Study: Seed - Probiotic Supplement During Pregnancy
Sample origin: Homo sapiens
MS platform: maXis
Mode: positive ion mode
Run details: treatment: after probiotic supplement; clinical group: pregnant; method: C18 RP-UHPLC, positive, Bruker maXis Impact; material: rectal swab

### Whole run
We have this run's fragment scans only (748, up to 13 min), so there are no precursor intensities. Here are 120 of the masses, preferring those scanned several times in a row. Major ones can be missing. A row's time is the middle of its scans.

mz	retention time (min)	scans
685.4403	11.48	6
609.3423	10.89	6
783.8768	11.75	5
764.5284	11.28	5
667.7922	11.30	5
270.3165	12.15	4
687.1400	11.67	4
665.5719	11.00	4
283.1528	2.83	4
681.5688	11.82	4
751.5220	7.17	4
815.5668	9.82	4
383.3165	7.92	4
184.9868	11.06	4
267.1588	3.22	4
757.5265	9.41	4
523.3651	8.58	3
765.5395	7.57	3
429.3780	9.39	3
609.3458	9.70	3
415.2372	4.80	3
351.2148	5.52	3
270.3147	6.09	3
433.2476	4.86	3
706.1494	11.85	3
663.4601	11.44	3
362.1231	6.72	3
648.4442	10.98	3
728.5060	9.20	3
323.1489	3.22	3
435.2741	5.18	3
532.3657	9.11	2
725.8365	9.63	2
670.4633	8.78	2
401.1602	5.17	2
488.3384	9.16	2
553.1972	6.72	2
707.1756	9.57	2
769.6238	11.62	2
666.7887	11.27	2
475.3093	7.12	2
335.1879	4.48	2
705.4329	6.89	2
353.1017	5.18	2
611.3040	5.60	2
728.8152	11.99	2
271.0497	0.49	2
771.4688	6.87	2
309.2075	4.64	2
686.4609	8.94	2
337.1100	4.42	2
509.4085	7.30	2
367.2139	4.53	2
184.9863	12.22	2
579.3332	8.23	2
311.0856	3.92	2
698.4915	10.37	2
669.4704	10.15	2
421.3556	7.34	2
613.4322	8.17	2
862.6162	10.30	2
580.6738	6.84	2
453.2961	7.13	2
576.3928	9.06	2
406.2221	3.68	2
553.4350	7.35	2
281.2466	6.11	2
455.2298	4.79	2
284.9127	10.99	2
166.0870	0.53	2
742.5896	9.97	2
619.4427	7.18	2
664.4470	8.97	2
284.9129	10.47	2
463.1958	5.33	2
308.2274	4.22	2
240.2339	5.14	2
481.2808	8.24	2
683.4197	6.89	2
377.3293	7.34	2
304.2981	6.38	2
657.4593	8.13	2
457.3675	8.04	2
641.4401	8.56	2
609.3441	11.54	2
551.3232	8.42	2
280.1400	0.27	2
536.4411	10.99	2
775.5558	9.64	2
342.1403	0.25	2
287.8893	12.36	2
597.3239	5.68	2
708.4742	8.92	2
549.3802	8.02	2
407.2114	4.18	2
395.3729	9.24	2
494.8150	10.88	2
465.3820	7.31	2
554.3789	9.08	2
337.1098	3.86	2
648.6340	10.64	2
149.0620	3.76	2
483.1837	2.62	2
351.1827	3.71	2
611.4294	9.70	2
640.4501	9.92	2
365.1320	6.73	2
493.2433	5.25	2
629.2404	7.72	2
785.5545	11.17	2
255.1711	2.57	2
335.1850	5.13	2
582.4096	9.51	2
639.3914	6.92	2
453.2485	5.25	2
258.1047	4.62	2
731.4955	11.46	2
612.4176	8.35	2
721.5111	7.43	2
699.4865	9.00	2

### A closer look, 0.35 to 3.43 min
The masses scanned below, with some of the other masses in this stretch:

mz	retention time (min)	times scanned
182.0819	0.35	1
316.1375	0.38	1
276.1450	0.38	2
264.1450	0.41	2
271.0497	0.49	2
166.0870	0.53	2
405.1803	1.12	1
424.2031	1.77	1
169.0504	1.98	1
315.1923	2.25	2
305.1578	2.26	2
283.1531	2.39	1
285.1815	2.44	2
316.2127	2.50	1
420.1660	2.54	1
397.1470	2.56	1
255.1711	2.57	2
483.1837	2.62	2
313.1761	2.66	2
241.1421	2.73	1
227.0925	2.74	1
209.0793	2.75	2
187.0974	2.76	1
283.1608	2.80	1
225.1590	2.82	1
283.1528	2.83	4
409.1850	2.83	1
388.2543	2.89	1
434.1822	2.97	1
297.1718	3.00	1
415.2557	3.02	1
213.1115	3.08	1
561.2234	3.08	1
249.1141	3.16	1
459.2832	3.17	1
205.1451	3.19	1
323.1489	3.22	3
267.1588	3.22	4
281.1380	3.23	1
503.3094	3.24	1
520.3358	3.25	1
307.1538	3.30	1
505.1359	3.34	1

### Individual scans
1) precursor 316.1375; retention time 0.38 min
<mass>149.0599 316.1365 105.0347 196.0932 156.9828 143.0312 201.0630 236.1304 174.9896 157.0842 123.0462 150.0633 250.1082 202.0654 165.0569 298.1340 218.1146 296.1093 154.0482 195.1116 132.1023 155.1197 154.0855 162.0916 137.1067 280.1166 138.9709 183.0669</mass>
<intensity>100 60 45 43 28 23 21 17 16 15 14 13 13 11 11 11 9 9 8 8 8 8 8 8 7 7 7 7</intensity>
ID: Ion C12H23NNaO7+, likely [M+Na]+ of C12H23NO7; structure open. Another ion of the same compound would help confirm this. Estimated probability 0.88.
Peak assignments: 105.0347 = C7H5O+; 123.0462 = C7H7O2+; 132.1023 = C6H14NO2+; 143.0312 = C4H8NaO4+; 149.0599 = C9H9O2+; 157.0842 = C6H14NaO3+; 162.0916 = C10H12NO+; 183.0669 = C9H11O4+; 196.0932 = C8H15NNaO3+; 316.1365 = C12H23NNaO7+ (precursor)

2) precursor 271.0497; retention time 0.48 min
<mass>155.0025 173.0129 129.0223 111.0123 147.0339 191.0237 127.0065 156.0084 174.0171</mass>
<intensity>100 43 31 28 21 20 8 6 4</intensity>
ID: Candidate ion formulas, none certain: C9H11N4O4S+, score 0.48.

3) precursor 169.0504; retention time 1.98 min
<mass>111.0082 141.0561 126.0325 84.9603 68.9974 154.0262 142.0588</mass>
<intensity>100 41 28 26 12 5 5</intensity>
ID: [M+H]+ of C8H8O4; best candidate, uncertain: 2,6-Dimethoxyquinone, COC1=CC(=O)C=C(OC)C1=O. Estimated probability 0.60. Likely class: Organooxygen compounds.
Peak assignments: 68.9974 = C3HO2+; 111.0082 = C5H3O3+; 141.0561 = C7H9O3+
Ranked candidates for C8H8O4 [M+H]+: 0.60 2,6-Dimethoxyquinone, COC1=CC(=O)C=C(OC)C1=O; 0.14 2,5-Dimethoxy-1,4-benzoquinone, COC1=CC(=O)C(OC)=CC1=O; 0.05 4,5-dimethoxycyclohexa-3,5-diene-1,2-dione, COC1=CC(=O)C(=O)C=C1OC; 0.04 3,5-dimethoxycyclohexa-3,5-diene-1,2-dione, COC1=CC(=O)C(=O)C(OC)=C1; 0.17 something else

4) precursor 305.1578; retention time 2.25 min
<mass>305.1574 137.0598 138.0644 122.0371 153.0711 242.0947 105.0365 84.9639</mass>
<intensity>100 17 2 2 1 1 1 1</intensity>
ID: Likely Hexaethylene glycol, OCCOCCOCCOCCOCCOCCO (C12H26O7, [M+Na]+). Another ion of the same compound would help confirm this. Estimated probability 0.76.
Peak assignments: 137.0598 = C8H9O2+; 305.1574 = C12H26NaO7+ (precursor)

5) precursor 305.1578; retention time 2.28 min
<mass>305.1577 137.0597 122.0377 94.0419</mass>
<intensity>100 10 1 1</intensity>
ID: Likely Hexaethylene glycol, OCCOCCOCCOCCOCCOCCO (C12H26O7, [M+Na]+). Another ion of the same compound would help confirm this. Estimated probability 0.79.
Peak assignments: 137.0597 = C8H9O2+; 305.1577 = C12H26NaO7+ (precursor)

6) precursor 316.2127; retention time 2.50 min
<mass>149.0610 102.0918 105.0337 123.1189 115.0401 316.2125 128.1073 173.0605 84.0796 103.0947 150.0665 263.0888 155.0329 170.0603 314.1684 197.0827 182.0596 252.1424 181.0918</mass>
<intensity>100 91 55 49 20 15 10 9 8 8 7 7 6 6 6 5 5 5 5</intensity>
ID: Ion C16H30NO5+, likely [M+H]+ of C16H29NO5; structure open. Estimated probability 0.87. Likely class: Fatty Acyls.
Peak assignments: 84.0796 = C5H10N+; 102.0918 = C5H12NO+; 105.0337 = C7H5O+; 115.0401 = C5H7O3+; 123.1189 = C9H15+; 128.1073 = C7H14NO+; 149.0610 = C9H9O2+; 155.0329 = C7H7O4+; 173.0605 = C11H9O2+; 316.2125 = C16H30NO5+ (precursor)
Ranked candidates for C16H29NO5 [M+H]+: 0.21 COC(=O)CCC(=O)OCCN1C(C)(C)CC(O)CC1(C)C; 0.06 COC(=O)CCC(=O)OC1CC(C)(C)N(CCO)C(C)(C)C1 (in silico); 0.73 something else

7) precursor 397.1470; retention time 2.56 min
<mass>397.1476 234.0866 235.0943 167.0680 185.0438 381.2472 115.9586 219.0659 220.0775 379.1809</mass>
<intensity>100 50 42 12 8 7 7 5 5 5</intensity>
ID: [M+Na]+ of C17H26O9; a weak lead is Dihydrosyringin, COc1cc(CCCO)cc(OC)c1OC1OC(CO)C(O)C(O)C1O or something close to it. Estimated probability 0.52. Likely class: Organooxygen compounds.
Peak assignments: 167.0680 = C7H12NaO3+; 235.0943 = C11H16NaO4+; 397.1476 = C17H26NaO9+ (precursor)

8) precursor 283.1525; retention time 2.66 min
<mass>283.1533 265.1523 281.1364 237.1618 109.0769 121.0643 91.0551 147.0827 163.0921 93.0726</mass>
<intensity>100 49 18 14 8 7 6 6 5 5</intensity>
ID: Ion formula probably C13H24NaO5+. This scan alone may not settle the call.

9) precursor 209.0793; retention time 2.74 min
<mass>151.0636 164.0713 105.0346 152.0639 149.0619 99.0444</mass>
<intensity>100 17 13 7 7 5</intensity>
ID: The ion is C9H14NaO4+. Another ion of the same compound would help confirm this. Much of the strong signal is not assigned to this ion.

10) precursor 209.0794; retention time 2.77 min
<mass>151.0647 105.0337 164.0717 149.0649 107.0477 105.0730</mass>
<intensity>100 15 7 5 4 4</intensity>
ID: The ion is C9H14NaO4+. Another ion of the same compound would help confirm this. Much of the strong signal is not assigned to this ion.

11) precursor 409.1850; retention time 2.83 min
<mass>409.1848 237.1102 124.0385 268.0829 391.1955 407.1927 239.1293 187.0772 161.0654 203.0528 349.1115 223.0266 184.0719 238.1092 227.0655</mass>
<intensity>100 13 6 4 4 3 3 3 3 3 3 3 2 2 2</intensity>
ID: Ion C19H30NaO8+, likely [M+Na]+ of C19H30O8; structure open. This scan alone may not settle the call. Estimated probability 0.88.
Peak assignments: 187.0772 = C12H11O2+; 203.0528 = C6H12NaO6+; 223.0266 = C10H7O6+; 239.1293 = C13H19O4+; 409.1848 = C19H30NaO8+ (precursor)

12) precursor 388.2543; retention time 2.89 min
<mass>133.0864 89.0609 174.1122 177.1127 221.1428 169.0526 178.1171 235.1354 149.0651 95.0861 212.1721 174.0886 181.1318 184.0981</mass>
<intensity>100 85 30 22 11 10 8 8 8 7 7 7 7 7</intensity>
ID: The ion is C16H38NO9+. Estimated probability 0.98. Likely class: Organooxygen compounds. This scan alone may not settle the call.
Peak assignments: 89.0609 = C4H9O2+; 95.0861 = C7H11+; 133.0864 = C6H13O3+; 174.1122 = C8H16NO3+; 177.1127 = C8H17O4+; 184.0981 = C9H14NO3+

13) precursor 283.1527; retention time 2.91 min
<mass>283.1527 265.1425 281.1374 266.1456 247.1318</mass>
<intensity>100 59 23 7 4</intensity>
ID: Ion formula probably C13H24NaO5+. Estimated probability 0.71.
Peak assignments: 265.1425 = C13H22NaO4+; 283.1527 = C13H24NaO5+ (precursor)

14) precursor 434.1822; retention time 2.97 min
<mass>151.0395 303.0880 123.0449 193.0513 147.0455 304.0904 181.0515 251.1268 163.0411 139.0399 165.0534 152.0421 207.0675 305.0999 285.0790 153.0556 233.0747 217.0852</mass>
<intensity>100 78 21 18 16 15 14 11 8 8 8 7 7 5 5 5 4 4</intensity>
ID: Ion formula probably C22H28NO8+. Estimated probability 0.66.
Peak assignments: 123.0449 = C7H7O2+; 139.0399 = C7H7O3+; 147.0455 = C9H7O2+; 151.0395 = C8H7O3+; 153.0556 = C8H9O3+; 165.0534 = C9H9O3+; 181.0515 = C9H9O4+; 193.0513 = C10H9O4+; 217.0852 = C13H13O3+; 251.1268 = C14H19O4+; 303.0880 = C16H15O6+; 305.0999 = C16H17O6+

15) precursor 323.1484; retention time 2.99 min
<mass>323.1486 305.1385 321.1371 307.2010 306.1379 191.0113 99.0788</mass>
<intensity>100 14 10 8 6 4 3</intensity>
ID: Ion formula probably C17H23O6+. Another ion of the same compound would help confirm this.

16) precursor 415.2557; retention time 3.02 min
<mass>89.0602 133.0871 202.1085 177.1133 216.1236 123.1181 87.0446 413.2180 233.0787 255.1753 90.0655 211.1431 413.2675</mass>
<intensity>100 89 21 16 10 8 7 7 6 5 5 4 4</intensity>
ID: Likely Nonaethylene glycol, OCCOCCOCCOCCOCCOCCOCCOCCOCCO (C18H38O10, [M+H]+). Estimated probability 0.82. Likely class: Organooxygen compounds.
Peak assignments: 87.0446 = C4H7O2+; 89.0602 = C4H9O2+ (piece *CCOCCO); 123.1181 = C9H15+; 133.0871 = C6H13O3+ (piece *CCOCCOCCO); 177.1133 = C8H17O4+ (piece *CCOCCOCCOCCO)
Ranked candidates for C18H38O10 [M+H]+: 0.82 Nonaethylene glycol, OCCOCCOCCOCCOCCOCCOCCOCCOCCO; 0.18 something else

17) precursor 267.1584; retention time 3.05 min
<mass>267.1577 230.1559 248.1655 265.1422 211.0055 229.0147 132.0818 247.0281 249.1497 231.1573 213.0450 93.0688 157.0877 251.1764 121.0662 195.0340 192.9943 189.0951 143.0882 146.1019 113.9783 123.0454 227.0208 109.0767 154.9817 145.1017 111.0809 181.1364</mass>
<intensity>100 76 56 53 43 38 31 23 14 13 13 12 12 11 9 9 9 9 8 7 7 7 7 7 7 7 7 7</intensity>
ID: Ion formula probably C13H24NaO4+. This scan alone may not settle the call. Much of the strong signal is not assigned to this ion.

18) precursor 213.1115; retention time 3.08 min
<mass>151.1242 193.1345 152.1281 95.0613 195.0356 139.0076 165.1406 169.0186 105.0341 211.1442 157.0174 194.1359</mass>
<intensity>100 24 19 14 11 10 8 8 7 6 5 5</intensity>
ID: Fragments with one fitting formula: 95.0613 C5H7N2+.

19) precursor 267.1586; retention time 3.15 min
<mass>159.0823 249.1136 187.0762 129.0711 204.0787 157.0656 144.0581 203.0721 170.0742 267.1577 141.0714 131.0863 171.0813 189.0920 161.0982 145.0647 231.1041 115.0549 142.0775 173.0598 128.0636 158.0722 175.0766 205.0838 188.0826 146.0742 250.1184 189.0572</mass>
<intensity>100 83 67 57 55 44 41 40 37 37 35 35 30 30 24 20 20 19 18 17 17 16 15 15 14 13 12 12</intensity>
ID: Ion formula probably C15H23O4+. This scan alone may not settle the call.

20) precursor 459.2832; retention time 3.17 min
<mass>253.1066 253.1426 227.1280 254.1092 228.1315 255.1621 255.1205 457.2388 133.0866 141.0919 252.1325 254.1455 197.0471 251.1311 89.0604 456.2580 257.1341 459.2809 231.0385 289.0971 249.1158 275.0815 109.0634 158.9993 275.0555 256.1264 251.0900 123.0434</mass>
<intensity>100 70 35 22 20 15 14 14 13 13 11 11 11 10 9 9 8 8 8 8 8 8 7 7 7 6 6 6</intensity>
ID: Ion formula probably C20H43O11+. This scan alone may not settle the call. Much of the strong signal is not assigned to this ion.

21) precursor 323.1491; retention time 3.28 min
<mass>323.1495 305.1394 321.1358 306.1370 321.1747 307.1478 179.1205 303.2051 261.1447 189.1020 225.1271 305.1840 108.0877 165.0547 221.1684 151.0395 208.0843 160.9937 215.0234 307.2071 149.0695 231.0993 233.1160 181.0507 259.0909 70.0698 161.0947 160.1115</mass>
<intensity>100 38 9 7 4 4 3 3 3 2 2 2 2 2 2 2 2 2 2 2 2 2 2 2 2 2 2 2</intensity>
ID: Ion formula probably C17H23O6+. The call may need more than this one scan. Estimated probability 0.63.
Peak assignments: 151.0395 = C8H7O3+; 161.0947 = C11H13O+; 165.0547 = C9H9O3+; 181.0507 = C9H9O4+; 225.1271 = C16H17O+; 231.0993 = C14H15O3+; 233.1160 = C14H17O3+; 305.1394 = C17H21O5+; 323.1495 = C17H23O6+ (precursor)

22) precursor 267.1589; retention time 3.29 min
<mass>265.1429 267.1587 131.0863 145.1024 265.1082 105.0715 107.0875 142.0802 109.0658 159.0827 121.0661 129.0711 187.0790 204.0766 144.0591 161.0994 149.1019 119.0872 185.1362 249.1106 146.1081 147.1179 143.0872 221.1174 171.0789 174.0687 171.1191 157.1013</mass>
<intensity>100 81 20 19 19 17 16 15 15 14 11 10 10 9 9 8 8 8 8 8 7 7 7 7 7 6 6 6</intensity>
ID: Ion formula probably C15H23O4+.

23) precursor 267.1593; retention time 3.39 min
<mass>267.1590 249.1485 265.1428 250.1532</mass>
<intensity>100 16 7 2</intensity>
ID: Ion formula probably C15H23O4+. Estimated probability 0.89.
Peak assignments: 249.1485 = C15H21O3+; 267.1590 = C15H23O4+ (precursor)

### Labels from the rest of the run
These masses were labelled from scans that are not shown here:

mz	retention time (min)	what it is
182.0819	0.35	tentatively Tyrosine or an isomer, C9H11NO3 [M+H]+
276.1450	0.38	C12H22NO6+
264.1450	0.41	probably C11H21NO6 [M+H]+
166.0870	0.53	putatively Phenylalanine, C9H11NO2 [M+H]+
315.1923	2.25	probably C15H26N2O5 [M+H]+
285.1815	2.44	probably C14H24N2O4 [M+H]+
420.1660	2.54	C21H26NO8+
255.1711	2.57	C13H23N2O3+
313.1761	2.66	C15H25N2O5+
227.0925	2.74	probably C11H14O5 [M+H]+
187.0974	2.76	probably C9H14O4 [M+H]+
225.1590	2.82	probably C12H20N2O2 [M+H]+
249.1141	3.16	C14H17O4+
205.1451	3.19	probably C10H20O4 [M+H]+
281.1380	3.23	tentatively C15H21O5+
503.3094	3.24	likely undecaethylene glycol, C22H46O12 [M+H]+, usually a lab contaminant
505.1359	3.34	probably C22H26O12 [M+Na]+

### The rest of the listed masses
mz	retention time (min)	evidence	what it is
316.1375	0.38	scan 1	probably C12H23NO7 [M+Na]+
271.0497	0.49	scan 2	no label
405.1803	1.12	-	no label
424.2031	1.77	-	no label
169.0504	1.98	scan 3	tentatively 2,6-Dimethoxyquinone, C8H8O4 [M+H]+
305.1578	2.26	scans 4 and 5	likely Hexaethylene glycol, C12H26O7 [M+Na]+, usually a lab contaminant
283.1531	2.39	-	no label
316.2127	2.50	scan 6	probably C16H29NO5 [M+H]+
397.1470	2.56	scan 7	tentatively Dihydrosyringin or an isomer, C17H26O9 [M+Na]+
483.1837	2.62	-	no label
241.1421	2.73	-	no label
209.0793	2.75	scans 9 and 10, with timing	probably [M+Na]+ of the molecule that gives 187.0974 (C9H14O4)
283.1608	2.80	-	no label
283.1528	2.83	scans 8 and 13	tentatively C13H24NaO5+
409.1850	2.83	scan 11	probably C19H30O8 [M+Na]+
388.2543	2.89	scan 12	probably C16H38NO9+
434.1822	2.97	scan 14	tentatively C22H28NO8+
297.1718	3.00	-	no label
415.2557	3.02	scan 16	likely Nonaethylene glycol, C18H38O10 [M+H]+, usually a lab contaminant
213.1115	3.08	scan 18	no label
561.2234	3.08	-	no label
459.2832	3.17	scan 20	tentatively C20H43O11+ (the spectrum may be mixed)
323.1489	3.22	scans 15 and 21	tentatively C17H23O6+
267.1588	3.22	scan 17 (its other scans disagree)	tentatively C13H24NaO4+ (the spectrum may be mixed)
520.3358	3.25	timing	probably [M+NH4]+ of the molecule that gives 503.3094 (likely undecaethylene glycol), usually a lab contaminant
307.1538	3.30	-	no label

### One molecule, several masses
- At 2.76 min, 2 masses probably come from one molecule, C9H14O4: 187.0974 [M+H]+ and 209.0793 [M+Na]+.
- At 3.24 min, 2 masses probably come from one molecule, likely undecaethylene glycol (C22H46O12), usually a lab contaminant: 503.3094 [M+H]+ and 520.3358 [M+NH4]+.